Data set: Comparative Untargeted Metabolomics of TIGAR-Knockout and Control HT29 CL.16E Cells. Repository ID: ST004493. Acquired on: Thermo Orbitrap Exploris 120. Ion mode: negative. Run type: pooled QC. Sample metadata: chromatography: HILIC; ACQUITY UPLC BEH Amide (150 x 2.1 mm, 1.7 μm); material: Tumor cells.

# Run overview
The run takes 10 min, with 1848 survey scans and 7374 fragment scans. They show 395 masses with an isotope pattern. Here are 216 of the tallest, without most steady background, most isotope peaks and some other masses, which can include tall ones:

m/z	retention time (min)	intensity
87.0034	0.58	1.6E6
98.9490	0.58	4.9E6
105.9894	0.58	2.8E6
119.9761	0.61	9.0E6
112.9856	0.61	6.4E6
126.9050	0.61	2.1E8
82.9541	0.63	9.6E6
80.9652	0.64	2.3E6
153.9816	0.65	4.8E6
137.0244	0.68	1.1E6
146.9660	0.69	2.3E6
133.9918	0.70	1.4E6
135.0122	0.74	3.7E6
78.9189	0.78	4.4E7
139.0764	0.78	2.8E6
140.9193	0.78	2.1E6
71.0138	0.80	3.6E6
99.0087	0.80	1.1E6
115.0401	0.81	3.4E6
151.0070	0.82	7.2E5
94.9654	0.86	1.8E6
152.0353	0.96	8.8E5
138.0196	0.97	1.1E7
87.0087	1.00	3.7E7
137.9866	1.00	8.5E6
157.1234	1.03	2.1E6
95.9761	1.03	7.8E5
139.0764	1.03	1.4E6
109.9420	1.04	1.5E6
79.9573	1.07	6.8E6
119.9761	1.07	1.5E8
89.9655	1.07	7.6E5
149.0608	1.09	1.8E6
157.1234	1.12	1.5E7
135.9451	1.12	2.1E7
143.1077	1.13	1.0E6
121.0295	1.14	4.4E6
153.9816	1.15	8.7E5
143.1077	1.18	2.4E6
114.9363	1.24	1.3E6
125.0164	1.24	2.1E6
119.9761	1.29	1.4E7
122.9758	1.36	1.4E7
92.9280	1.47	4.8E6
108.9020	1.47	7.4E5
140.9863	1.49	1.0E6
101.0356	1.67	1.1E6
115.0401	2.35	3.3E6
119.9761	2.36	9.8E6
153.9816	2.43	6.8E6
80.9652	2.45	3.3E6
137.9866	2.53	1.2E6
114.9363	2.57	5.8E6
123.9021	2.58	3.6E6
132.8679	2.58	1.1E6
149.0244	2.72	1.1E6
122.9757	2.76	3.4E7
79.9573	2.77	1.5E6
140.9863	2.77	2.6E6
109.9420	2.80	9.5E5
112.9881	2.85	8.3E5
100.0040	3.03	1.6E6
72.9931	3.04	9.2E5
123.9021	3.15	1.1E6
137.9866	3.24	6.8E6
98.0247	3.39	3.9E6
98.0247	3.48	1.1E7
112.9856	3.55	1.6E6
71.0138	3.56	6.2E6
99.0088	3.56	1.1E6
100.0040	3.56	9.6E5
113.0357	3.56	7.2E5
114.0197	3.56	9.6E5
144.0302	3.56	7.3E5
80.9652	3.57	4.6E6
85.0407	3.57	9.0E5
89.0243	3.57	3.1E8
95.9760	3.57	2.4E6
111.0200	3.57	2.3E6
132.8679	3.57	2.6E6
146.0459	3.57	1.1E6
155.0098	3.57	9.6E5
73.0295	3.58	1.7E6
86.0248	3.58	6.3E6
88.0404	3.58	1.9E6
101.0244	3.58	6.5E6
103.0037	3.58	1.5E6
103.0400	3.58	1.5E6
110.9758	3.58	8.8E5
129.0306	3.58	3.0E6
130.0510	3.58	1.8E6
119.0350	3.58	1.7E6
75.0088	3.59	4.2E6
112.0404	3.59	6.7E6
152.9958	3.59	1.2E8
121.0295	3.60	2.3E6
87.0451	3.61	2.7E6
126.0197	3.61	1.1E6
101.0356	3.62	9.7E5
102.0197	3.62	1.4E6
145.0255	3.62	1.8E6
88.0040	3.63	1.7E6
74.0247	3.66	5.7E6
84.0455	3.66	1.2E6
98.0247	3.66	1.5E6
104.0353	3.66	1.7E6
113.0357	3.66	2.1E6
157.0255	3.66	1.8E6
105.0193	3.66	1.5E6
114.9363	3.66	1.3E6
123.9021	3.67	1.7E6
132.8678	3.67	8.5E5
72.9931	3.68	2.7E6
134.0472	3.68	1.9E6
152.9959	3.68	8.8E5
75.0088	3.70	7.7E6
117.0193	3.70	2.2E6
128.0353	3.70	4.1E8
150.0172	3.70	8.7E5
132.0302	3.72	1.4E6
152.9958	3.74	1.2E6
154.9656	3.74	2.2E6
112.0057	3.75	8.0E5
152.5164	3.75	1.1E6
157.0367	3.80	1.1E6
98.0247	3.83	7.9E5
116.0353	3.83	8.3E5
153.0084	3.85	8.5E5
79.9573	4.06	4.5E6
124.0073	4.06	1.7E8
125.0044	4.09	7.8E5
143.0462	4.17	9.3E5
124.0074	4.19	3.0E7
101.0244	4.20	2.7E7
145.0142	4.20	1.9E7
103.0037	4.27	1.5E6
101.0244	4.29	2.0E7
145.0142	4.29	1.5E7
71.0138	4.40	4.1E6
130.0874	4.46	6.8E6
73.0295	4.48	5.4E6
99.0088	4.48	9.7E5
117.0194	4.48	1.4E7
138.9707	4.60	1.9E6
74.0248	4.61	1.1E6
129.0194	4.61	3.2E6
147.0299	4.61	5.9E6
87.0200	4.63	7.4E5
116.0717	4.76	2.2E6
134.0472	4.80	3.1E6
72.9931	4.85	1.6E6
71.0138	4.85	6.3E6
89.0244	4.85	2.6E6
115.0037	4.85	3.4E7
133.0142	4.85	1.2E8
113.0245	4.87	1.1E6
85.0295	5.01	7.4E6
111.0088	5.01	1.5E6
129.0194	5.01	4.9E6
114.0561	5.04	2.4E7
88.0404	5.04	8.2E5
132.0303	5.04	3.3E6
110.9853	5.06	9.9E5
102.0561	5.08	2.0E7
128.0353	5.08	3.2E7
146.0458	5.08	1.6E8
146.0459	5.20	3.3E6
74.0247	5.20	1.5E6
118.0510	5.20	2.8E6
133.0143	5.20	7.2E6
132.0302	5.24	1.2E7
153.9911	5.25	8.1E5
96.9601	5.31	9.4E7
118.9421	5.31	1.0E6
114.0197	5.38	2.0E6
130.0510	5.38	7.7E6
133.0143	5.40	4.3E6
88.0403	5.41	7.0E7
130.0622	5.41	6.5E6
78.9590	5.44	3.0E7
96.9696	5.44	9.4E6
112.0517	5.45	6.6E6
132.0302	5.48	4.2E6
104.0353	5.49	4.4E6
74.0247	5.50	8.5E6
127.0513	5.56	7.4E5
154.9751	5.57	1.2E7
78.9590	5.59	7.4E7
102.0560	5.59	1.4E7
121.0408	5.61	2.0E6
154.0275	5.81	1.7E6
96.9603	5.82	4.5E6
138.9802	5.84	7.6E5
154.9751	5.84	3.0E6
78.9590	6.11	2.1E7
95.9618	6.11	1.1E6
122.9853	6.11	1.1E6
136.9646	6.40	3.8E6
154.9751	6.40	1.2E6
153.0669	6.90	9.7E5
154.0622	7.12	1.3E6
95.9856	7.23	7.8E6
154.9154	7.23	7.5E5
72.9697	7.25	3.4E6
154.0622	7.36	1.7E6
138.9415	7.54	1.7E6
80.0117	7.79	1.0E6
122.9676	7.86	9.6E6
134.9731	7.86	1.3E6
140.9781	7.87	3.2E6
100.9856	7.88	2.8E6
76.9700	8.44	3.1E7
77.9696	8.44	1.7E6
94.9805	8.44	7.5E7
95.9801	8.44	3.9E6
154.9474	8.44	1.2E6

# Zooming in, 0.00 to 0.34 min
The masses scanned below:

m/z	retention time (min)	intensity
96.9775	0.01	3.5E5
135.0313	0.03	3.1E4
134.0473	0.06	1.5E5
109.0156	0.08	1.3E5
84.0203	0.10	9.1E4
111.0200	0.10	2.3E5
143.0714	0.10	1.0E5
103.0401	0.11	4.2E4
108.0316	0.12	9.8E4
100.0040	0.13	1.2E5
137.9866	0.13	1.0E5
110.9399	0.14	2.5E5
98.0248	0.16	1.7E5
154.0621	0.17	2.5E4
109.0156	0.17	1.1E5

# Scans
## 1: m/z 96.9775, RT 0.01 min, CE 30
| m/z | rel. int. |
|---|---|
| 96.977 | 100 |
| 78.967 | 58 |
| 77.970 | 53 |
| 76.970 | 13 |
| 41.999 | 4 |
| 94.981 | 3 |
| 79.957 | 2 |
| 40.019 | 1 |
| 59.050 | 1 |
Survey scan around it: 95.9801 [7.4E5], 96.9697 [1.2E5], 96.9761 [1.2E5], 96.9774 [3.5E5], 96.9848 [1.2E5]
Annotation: Reads as inorganic or metal-containing ion. The spectrum may be mixed.

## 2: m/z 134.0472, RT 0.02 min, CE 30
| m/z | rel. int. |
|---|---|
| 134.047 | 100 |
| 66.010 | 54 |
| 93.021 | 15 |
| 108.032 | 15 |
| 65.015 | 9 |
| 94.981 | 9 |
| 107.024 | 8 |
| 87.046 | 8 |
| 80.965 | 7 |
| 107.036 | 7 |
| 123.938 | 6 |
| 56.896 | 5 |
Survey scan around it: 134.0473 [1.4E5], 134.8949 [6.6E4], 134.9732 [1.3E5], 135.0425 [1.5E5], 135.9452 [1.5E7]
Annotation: Composition C5H4N5-; not identified further.
Peak formulas, by exact mass: 65.015 C3HN2- (C2H3N3 lost); 107.036 C4H3N4- (HCN lost); 134.047 C5H4N5- (precursor)

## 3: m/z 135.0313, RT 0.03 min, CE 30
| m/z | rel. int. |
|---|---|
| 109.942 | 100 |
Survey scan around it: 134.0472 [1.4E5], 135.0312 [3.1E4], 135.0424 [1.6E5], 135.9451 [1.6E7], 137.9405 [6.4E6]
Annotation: Best ion formula, uncertain: C5H3N4O-. Much of the strong signal is not assigned to this ion. The spectrum may be mixed.

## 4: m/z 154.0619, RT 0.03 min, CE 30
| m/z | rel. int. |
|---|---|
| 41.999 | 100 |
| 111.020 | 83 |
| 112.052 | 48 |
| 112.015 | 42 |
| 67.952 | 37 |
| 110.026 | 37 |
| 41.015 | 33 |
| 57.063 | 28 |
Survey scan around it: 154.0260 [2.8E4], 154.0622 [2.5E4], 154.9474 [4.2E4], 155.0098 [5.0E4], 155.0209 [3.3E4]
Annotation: Composition C6H8N3O2-; not identified further.
Peak formulas, by exact mass: 41.999 CNO-; 111.020 C4H3N2O2- (C2H5N lost); 112.015 C3H2N3O2- (C3H6 lost); 112.052 C4H6N3O- (C2H2O lost)

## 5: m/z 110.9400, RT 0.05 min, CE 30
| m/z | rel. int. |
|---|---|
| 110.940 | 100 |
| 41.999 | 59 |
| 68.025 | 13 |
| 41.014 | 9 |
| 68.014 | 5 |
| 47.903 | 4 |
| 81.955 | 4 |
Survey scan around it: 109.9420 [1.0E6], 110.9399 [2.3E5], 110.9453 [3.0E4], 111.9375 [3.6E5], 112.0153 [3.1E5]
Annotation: No confident match or formula. The spectrum may be mixed.

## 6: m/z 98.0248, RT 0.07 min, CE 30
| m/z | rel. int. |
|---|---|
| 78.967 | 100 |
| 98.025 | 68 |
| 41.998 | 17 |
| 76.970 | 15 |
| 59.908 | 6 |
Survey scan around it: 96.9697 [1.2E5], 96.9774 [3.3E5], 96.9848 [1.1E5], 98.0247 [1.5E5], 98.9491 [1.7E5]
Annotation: Best ion formula, uncertain: C4H4NO2-.

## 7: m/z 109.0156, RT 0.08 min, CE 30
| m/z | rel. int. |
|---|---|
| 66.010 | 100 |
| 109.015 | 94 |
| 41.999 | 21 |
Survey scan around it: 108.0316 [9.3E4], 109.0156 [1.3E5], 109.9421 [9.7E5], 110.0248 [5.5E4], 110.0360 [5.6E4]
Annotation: Composition C3HN4O-; not identified further.
Peak formulas, by exact mass: 41.999 CNO- (C2HN3 lost); 109.015 C3HN4O- (precursor)

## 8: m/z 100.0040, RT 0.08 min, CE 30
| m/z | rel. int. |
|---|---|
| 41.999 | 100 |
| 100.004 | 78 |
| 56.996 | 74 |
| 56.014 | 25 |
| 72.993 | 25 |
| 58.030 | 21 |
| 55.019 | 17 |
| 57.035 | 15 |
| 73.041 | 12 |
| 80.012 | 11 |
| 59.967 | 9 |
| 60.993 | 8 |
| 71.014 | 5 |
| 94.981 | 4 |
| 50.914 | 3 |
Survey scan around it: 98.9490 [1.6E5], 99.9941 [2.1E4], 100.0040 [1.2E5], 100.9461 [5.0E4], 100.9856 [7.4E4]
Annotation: Losses from the precursor: HCN to 72.993, CO2 to 56.014. By mass alone: 72.993 C2HO3-, 56.014 C2H2NO-.

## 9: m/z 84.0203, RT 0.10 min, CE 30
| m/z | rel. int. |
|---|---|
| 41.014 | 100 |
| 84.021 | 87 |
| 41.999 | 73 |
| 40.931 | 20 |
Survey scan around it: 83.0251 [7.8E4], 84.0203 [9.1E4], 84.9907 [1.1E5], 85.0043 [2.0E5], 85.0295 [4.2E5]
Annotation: Composition C2H2N3O-; not identified further.
Peak formulas, by exact mass: 41.999 CNO- (CH2N2 lost); 84.021 C2H2N3O- (precursor)

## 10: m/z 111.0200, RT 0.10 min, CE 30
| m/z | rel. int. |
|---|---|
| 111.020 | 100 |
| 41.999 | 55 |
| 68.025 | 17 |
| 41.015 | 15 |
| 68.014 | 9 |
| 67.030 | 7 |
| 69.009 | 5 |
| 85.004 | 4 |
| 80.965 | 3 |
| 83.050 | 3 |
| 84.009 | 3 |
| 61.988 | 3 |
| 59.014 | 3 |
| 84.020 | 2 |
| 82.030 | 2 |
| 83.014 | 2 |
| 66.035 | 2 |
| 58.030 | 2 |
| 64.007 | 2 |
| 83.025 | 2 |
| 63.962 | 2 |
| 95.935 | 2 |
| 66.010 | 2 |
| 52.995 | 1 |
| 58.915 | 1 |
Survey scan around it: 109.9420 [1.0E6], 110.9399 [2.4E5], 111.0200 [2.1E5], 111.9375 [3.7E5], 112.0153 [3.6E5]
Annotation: Ion C4H3N2O2-, likely [M-H]- of C4H4N2O2; structure open.
Structure candidates for C4H4N2O2 [M-H]-, most likely first: 10% Uracil, O=c1cc[nH]c(=O)[nH]1; 10% 4-hydroxy-1H-pyrimidin-6-one, O=c1cc(O)nc[nH]1; 80% something else
Peak formulas, by exact mass: 41.999 CNO- (C3H3NO lost); 67.030 C3H3N2- (CO2 lost); 68.014 C3H2NO- (HNCO lost); 69.009 C2HN2O- (C2H2O lost); 84.009 C3H2NO2- (HCN lost); 85.004 C2HN2O2- (C2H2 lost); 111.020 C4H3N2O2- (precursor)

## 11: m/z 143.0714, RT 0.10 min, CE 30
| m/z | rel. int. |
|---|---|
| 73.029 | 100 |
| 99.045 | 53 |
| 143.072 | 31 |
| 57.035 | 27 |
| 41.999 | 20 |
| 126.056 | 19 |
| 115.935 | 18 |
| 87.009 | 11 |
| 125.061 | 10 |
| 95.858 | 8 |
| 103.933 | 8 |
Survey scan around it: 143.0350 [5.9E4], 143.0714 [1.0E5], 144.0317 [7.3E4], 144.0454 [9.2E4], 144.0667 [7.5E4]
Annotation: Composition C7H11O3-; not identified further.
Peak formulas, by exact mass: 57.035 C3H5O- (C4H6O2 lost); 73.029 C3H5O2- (C4H6O lost); 87.009 C3H3O3- (C4H8 lost); 99.045 C5H7O2- (C2H4O lost); 125.061 C7H9O2- (H2O lost); 143.072 C7H11O3- (precursor)

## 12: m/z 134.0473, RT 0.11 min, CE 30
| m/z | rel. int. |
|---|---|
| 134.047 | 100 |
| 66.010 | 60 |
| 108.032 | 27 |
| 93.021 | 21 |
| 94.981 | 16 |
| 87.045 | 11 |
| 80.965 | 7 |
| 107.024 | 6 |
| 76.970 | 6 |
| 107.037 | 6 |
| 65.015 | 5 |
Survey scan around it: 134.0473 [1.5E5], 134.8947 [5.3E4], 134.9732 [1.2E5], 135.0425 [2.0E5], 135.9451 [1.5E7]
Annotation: Composition C5H4N5-; not identified further.
Peak formulas, by exact mass: 65.015 C3HN2- (C2H3N3 lost); 107.037 C4H3N4- (HCN lost); 134.047 C5H4N5- (precursor)

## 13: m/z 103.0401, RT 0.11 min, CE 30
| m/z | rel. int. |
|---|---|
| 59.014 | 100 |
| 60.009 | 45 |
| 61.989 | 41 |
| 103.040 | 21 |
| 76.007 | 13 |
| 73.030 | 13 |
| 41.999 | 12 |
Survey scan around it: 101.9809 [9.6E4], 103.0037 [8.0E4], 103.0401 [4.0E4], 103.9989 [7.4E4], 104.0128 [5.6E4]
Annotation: Composition C4H7O3-; not identified further.
Peak formulas, by exact mass: 59.014 C2H3O2- (C2H4O lost); 73.030 C3H5O2- (CH2O lost); 103.040 C4H7O3- (precursor)

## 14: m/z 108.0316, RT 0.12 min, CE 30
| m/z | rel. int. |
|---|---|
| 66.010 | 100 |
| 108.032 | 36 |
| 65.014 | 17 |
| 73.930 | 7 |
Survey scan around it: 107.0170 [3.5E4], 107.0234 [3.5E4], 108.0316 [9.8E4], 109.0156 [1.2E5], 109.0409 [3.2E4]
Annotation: Ion C3H2N5-, likely [M-H]- of C3H3N5; structure open.

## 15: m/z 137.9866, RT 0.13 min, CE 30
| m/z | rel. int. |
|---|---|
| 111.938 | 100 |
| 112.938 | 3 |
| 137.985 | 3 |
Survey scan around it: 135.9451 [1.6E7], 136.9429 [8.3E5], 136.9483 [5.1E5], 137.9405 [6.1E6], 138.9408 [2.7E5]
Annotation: Reads as inorganic or metal-containing ion. The spectrum may be mixed.

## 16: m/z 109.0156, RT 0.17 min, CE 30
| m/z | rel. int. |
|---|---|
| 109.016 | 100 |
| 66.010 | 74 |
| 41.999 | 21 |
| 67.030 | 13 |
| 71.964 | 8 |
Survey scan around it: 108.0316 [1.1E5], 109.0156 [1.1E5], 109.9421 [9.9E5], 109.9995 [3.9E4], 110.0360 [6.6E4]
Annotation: Composition C3HN4O-; not identified further.
Peak formulas, by exact mass: 41.999 CNO- (C2HN3 lost); 109.016 C3HN4O- (precursor)

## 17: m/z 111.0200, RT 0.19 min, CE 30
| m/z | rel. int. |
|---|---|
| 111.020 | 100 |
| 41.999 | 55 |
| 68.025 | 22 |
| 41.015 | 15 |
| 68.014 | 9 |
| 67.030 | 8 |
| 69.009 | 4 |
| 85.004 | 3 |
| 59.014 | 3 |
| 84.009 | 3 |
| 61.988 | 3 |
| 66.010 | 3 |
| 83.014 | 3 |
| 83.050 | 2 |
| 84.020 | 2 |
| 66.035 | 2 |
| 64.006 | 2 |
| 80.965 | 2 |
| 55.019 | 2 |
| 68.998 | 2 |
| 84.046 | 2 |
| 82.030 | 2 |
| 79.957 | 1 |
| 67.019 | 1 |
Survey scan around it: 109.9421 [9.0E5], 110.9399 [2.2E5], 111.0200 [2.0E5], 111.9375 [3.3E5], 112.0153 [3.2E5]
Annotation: Ion C4H3N2O2-, likely [M-H]- of C4H4N2O2; structure open.
Structure candidates for C4H4N2O2 [M-H]-, most likely first: 10% Uracil, O=c1cc[nH]c(=O)[nH]1; 10% 4-hydroxy-1H-pyrimidin-6-one, O=c1cc(O)nc[nH]1; 80% something else
Peak formulas, by exact mass: 41.999 CNO- (C3H3NO lost); 67.030 C3H3N2- (CO2 lost); 68.014 C3H2NO- (HNCO lost); 69.009 C2HN2O- (C2H2O lost); 84.009 C3H2NO2- (HCN lost); 85.004 C2HN2O2- (C2H2 lost); 111.020 C4H3N2O2- (precursor)

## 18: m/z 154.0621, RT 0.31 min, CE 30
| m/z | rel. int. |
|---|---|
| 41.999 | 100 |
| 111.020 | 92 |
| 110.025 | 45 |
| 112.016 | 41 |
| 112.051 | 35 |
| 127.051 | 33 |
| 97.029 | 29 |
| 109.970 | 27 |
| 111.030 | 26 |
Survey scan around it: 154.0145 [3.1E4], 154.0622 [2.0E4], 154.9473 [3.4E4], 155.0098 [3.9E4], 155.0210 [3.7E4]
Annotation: Composition C6H8N3O2-; not identified further.
Peak formulas, by exact mass: 41.999 CNO-; 97.029 C5H5O2- (CH3N3 lost); 110.025 C5H4NO2- (CH4N2 lost); 111.020 C4H3N2O2- (C2H5N lost); 112.016 C3H2N3O2- (C3H6 lost); 112.051 C4H6N3O- (C2H2O lost); 127.051 C5H7N2O2- (HCN lost)

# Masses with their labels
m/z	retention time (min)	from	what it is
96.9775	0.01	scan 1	probably an inorganic or metal-containing ion
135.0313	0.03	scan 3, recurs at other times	tentatively C5H3N4O- (the spectrum may be mixed) (perhaps background, or a peak's tail)
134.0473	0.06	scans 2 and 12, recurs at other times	C5H4N5- (perhaps background, or a peak's tail)
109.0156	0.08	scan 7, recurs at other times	C3HN4O- (perhaps background, or a peak's tail)
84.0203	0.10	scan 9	C2H2N3O-
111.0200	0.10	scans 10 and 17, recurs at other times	probably C4H4N2O2 [M-H]- (perhaps background, or a peak's tail)
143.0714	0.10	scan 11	C7H11O3-
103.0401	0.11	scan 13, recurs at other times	C4H7O3- (perhaps background, or a peak's tail)
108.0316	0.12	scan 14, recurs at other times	probably C3H3N5 [M-H]- (perhaps background, or a peak's tail)
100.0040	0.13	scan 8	no label
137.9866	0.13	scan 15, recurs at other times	probably an inorganic or metal-containing ion (perhaps background, or a peak's tail)
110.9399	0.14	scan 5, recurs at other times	no label (perhaps background, or a peak's tail)
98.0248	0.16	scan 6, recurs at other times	tentatively C4H4NO2- (perhaps background, or a peak's tail)
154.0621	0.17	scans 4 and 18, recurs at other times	C6H8N3O2- (perhaps background, or a peak's tail)
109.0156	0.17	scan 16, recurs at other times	C3HN4O- (perhaps background, or a peak's tail)